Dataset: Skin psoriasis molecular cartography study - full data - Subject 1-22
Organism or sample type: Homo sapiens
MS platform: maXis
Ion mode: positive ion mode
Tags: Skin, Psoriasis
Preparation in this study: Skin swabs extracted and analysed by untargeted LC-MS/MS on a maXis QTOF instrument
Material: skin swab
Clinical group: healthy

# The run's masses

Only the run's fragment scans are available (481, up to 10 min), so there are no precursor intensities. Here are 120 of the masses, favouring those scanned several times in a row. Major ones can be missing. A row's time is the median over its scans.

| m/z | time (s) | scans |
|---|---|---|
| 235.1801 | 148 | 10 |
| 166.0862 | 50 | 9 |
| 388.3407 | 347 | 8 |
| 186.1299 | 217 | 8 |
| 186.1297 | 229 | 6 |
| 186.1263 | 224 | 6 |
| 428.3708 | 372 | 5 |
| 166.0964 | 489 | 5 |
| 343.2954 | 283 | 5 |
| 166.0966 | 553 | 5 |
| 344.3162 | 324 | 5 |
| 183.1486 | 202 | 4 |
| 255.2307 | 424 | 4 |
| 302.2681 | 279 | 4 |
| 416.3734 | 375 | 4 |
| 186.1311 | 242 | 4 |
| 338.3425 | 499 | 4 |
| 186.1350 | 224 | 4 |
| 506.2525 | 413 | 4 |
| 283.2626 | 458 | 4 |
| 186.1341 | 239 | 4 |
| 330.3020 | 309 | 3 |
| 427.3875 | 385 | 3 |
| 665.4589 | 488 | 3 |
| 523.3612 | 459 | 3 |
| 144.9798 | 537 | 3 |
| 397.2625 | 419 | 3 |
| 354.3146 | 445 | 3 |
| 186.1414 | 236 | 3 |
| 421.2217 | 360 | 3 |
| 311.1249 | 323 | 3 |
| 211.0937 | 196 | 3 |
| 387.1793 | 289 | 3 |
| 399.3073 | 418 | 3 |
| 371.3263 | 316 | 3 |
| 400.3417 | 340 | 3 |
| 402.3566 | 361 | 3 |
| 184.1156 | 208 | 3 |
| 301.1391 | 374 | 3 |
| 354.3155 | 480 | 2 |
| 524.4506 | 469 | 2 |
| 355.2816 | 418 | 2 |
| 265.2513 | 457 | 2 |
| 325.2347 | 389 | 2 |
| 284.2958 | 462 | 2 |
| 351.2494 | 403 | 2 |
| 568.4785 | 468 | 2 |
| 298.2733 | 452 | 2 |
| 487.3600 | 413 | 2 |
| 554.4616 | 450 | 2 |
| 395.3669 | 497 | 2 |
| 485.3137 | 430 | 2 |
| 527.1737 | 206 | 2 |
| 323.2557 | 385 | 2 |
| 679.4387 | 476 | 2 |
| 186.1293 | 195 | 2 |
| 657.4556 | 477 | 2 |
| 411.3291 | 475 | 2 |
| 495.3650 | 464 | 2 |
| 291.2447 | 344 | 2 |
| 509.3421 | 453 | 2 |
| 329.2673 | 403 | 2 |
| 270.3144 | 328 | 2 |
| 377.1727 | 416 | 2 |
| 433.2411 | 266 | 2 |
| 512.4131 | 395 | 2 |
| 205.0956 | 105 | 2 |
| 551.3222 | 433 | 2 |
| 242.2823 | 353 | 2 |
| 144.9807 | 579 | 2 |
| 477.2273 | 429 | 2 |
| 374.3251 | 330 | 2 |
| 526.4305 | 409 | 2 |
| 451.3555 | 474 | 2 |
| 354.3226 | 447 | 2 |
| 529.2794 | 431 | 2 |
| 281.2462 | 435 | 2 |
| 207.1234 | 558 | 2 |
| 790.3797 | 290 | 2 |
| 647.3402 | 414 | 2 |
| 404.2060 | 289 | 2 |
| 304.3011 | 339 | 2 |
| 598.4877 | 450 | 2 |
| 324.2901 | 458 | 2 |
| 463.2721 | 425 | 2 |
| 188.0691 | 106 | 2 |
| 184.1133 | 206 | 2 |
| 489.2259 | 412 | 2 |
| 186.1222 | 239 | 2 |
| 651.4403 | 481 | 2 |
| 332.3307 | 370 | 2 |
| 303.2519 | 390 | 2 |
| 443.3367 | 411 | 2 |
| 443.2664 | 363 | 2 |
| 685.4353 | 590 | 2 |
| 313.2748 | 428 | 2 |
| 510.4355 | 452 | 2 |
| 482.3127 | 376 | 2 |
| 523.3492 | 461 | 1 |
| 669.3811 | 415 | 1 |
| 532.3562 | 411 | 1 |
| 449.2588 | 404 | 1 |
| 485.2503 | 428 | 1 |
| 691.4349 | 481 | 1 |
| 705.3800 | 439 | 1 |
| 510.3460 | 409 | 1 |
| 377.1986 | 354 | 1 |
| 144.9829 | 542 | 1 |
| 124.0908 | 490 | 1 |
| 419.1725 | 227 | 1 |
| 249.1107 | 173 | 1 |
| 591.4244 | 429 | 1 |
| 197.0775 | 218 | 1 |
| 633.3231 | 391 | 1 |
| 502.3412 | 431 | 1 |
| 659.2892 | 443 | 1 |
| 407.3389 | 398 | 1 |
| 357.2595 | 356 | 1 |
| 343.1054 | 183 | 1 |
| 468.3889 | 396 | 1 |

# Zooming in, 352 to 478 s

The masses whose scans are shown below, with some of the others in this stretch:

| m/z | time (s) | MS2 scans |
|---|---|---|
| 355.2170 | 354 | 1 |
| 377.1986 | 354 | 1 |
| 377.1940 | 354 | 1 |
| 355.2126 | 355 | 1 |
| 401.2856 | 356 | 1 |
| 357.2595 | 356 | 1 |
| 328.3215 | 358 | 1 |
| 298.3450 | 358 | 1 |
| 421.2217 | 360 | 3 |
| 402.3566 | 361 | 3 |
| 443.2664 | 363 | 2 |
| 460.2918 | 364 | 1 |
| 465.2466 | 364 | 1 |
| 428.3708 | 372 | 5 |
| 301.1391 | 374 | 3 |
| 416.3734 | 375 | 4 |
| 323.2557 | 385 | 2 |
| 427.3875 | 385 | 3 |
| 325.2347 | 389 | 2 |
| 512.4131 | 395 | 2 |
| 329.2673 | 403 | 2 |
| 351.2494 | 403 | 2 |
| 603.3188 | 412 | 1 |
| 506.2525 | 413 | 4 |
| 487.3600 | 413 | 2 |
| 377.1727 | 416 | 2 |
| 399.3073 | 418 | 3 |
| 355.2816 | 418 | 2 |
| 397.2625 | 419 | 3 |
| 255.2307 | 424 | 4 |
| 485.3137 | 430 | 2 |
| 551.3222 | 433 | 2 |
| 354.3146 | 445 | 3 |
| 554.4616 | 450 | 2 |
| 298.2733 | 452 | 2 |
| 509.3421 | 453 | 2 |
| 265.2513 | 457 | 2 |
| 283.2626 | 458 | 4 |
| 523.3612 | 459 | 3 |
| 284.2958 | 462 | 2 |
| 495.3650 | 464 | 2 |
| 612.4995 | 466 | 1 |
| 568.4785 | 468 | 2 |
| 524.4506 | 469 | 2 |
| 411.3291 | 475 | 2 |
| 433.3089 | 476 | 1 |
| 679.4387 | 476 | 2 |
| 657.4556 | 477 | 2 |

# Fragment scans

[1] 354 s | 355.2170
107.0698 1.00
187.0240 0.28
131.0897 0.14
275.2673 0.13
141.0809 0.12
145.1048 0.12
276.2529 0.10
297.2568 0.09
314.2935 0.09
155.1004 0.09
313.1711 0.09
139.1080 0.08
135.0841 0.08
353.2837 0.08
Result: [M+H]+ of C16H34O6S; a weak lead is 2-(2-dodecoxyethoxy)ethyl hydrogen sulfate, CCCCCCCCCCCCOCCOCCOS(=O)(=O)O or something close to it. A better scan would help confirm this.

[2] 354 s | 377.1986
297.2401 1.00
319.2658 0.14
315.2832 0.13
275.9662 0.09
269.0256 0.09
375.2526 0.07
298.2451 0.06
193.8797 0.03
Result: Elutes with scan 1, and together they fit one molecule, C16H34O6S, as [M+H]+ there and [M+Na]+ here. So this ion is probably C16H34NaO6S+.
Structure candidates for C16H34O6S [M+Na]+, most likely first: 2-(2-dodecoxyethoxy)ethyl hydrogen sulfate, CCCCCCCCCCCCOCCOCCOS(=O)(=O)O 0.38 | none of these 0.62

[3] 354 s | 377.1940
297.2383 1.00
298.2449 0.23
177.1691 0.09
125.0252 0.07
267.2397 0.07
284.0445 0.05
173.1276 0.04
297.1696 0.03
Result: Ion C16H34NaO6S+, likely [M+Na]+ of C16H34O6S; structure open. A better scan would help confirm this.
Structure candidates for C16H34O6S [M+Na]+, most likely first: 2-(2-dodecoxyethoxy)ethyl hydrogen sulfate, CCCCCCCCCCCCOCCOCCOS(=O)(=O)O 0.33 | none of these 0.67

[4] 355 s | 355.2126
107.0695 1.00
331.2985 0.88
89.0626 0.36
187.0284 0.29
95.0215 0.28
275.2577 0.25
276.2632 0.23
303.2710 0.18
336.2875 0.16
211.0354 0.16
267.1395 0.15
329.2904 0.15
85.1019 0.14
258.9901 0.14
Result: Comes out with scan 3, and the two masses fit one molecule, C16H34O6S, as [M+Na]+ there and [M+H]+ here. The ion is then C16H35O6S+.

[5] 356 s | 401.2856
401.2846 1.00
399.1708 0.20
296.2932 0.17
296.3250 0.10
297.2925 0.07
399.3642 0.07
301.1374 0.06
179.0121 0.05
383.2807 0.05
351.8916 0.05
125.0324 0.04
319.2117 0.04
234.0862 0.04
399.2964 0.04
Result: Ion formula probably C20H42NaO6+. This ion alone may not settle the call.

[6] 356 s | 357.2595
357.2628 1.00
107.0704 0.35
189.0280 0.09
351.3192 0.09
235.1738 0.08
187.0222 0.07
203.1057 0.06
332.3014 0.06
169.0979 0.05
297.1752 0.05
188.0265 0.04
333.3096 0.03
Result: The ion is C18H38NaO5+. This ion alone may not settle the call.

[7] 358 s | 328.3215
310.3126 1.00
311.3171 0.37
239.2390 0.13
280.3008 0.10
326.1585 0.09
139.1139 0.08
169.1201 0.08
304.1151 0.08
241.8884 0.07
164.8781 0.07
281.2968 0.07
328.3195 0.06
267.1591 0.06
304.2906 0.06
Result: The ion is C20H42NO2+.

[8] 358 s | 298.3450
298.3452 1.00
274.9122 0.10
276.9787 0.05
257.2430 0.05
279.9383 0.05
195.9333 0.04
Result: Ion formula probably C20H44N+. A better scan would help confirm this.

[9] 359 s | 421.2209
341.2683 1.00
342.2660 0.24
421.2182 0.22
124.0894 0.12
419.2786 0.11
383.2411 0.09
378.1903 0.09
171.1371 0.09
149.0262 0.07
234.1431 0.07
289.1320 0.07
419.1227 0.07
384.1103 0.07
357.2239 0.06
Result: Ion C18H38NaO7S+, likely [M+Na]+ of C18H38O7S; structure open. Class: Organic sulfuric acids and derivatives. A better scan would help confirm this.
Structure candidates for C18H38O7S [M+Na]+, most likely first: 2-[2-(2-dodecoxyethoxy)ethoxy]ethyl hydrogen sulfate, CCCCCCCCCCCCOCCOCCOCCOS(=O)(=O)O 0.37 | none of these 0.63

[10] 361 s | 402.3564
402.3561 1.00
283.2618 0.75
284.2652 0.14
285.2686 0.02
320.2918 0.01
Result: Likely 2-hexadecanoyloxyethyl-bis(2-hydroxyethyl)-methylazanium, CCCCCCCCCCCCCCCC(=O)OCC[N+](C)(CCO)CCO or a close isomer (C23H48NO4, [M]+).

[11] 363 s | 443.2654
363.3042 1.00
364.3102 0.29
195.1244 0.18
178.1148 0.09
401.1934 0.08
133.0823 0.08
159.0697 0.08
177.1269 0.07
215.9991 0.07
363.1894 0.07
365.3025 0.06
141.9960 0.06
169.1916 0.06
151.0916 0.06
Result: The ion is C20H43O8S+. A better scan would help confirm this. Some main peaks are unassigned, so the spectrum may be mixed.

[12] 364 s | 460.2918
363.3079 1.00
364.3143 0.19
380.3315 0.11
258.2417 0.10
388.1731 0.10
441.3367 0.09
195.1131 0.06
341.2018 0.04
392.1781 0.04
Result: [M+NH4]+ of C20H42O8S; a weak lead is CCCCCCCCCCCCOCCOCCOCCOCCOS(=O)(=O)O or something close to it. Class: Organic sulfuric acids and derivatives. A better scan would help confirm this.

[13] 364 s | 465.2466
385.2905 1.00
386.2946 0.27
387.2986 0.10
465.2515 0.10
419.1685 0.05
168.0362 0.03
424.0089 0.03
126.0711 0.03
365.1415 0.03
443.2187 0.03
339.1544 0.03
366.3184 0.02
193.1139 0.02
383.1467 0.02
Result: Elutes with scan 12, and together they fit one molecule, C20H42O8S, as [M+NH4]+ there and [M+Na]+ here. [M+Na]+ of C20H42O8S; a weak lead is CCCCCCCCCCCCOCCOCCOCCOCCOS(=O)(=O)O or something close to it.

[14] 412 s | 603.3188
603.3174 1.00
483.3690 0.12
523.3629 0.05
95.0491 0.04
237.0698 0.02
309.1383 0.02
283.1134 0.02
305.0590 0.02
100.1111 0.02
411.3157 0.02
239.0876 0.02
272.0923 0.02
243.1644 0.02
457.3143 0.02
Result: Precursor loses SO3 to 523.3629. By mass alone: 100.1111 C6H14N+.

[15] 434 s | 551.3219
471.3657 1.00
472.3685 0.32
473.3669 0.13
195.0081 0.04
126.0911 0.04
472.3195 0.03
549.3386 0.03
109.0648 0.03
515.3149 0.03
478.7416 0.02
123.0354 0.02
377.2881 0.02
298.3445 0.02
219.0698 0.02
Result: Ion C25H52NaO9S+, likely [M+Na]+ of C25H52O9S; structure open.
Structure candidates for C25H52O9S [M+Na]+, most likely first: CCCCCCCCCCCCCCCOCCOCCOCCOCCOCCOS(=O)(=O)O 0.39 | CCCCCCCCCCCCCCCCOCC(O)COCCOCCOCCOS(=O)(=O)O (in silico) 0.03 | none of these 0.58

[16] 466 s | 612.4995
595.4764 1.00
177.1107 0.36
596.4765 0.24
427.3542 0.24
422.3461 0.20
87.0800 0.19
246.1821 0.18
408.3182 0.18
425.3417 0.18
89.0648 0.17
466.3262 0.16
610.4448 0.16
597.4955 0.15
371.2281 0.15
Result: Ion formula probably C32H70NO9+. A better scan would help confirm this.

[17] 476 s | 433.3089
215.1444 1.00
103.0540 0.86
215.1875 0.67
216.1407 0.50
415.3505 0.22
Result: Formula candidates: C22H45N2O4S+ 0.08. By mass alone: 103.0540 C8H7+.

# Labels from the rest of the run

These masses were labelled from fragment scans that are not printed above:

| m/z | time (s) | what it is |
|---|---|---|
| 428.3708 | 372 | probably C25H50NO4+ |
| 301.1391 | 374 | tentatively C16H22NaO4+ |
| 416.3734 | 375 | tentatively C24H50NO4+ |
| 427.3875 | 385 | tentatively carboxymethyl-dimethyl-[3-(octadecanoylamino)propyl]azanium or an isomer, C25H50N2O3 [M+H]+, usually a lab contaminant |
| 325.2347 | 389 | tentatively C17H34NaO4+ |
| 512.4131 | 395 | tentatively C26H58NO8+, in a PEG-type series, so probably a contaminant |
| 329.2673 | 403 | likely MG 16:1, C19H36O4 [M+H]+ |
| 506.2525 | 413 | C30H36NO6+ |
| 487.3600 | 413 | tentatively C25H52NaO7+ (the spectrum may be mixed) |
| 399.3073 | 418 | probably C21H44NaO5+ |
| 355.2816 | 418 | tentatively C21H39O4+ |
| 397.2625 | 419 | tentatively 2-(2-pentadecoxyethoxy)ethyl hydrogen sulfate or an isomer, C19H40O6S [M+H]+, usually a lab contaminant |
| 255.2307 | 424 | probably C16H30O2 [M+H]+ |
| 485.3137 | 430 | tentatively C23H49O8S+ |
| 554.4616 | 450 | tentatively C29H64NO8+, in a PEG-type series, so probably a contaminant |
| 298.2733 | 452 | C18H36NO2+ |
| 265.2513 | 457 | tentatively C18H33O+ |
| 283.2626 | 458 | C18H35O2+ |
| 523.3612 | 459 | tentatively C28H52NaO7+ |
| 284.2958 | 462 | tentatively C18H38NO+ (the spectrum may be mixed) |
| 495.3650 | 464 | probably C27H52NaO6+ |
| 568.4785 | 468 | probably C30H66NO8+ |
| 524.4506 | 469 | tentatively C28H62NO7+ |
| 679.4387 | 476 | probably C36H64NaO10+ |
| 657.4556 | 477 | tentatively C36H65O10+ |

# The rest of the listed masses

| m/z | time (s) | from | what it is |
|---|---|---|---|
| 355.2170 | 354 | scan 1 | tentatively 2-(2-dodecoxyethoxy)ethyl hydrogen sulfate or an isomer, C16H34O6S [M+H]+, usually a lab contaminant |
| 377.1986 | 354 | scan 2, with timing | probably [M+Na]+ of the molecule that gives 355.2170 (tentatively 2-(2-dodecoxyethoxy)ethyl hydrogen sulfate or an isomer), usually a lab contaminant |
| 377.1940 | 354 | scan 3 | probably C16H34O6S [M+Na]+ |
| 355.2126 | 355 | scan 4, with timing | probably [M+H]+ of the molecule that gives 377.1940 (C16H34O6S) |
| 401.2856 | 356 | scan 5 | tentatively C20H42NaO6+ |
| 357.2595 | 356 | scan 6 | probably C18H38NaO5+ |
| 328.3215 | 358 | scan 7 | probably C20H42NO2+ |
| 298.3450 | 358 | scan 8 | tentatively C20H44N+ |
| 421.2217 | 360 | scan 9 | probably C18H38O7S [M+Na]+ |
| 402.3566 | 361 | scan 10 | likely 2-hexadecanoyloxyethyl-bis(2-hydroxyethyl)-methylazanium or an isomer, C23H48NO4 [M]+, usually a lab contaminant |
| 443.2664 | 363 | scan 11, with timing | probably [M+H]+ of the molecule that gives 460.2918 (tentatively CCCCCCCCCCCCOCCOCCOCCOCCOS(=O)(=O)O or an isomer), usually a lab contaminant |
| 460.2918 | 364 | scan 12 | tentatively CCCCCCCCCCCCOCCOCCOCCOCCOS(=O)(=O)O or an isomer, C20H42O8S [M+NH4]+, usually a lab contaminant |
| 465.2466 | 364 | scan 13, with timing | probably [M+Na]+ of the molecule that gives 460.2918 (tentatively CCCCCCCCCCCCOCCOCCOCCOCCOS(=O)(=O)O or an isomer), usually a lab contaminant |
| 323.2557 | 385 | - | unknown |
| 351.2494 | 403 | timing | probably [M+Na]+ of the molecule that gives 329.2673 (likely MG 16:1) |
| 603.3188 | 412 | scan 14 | unknown |
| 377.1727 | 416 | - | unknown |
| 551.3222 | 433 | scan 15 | probably C25H52O9S [M+Na]+ |
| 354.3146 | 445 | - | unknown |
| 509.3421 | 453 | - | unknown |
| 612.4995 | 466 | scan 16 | tentatively C32H70NO9+ |
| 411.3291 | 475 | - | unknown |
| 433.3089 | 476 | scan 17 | unknown |

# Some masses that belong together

- At 354 s, 2 masses probably come from one molecule, tentatively 2-(2-dodecoxyethoxy)ethyl hydrogen sulfate or an isomer (C16H34O6S), usually a lab contaminant: 355.2170 [M+H]+ and 377.1986 [M+Na]+.
- At 354 s, 2 masses probably come from one molecule, C16H34O6S: 377.1940 [M+Na]+ and 355.2126 [M+H]+.
- At 364 s, 3 masses probably come from one molecule, tentatively CCCCCCCCCCCCOCCOCCOCCOCCOS(=O)(=O)O or an isomer (C20H42O8S), usually a lab contaminant: 460.2918 [M+NH4]+, 443.2664 [M+H]+ and 465.2466 [M+Na]+.
- At 403 s, 2 masses probably come from one molecule, likely MG 16:1 (C19H36O4): 329.2673 [M+H]+ and 351.2494 [M+Na]+.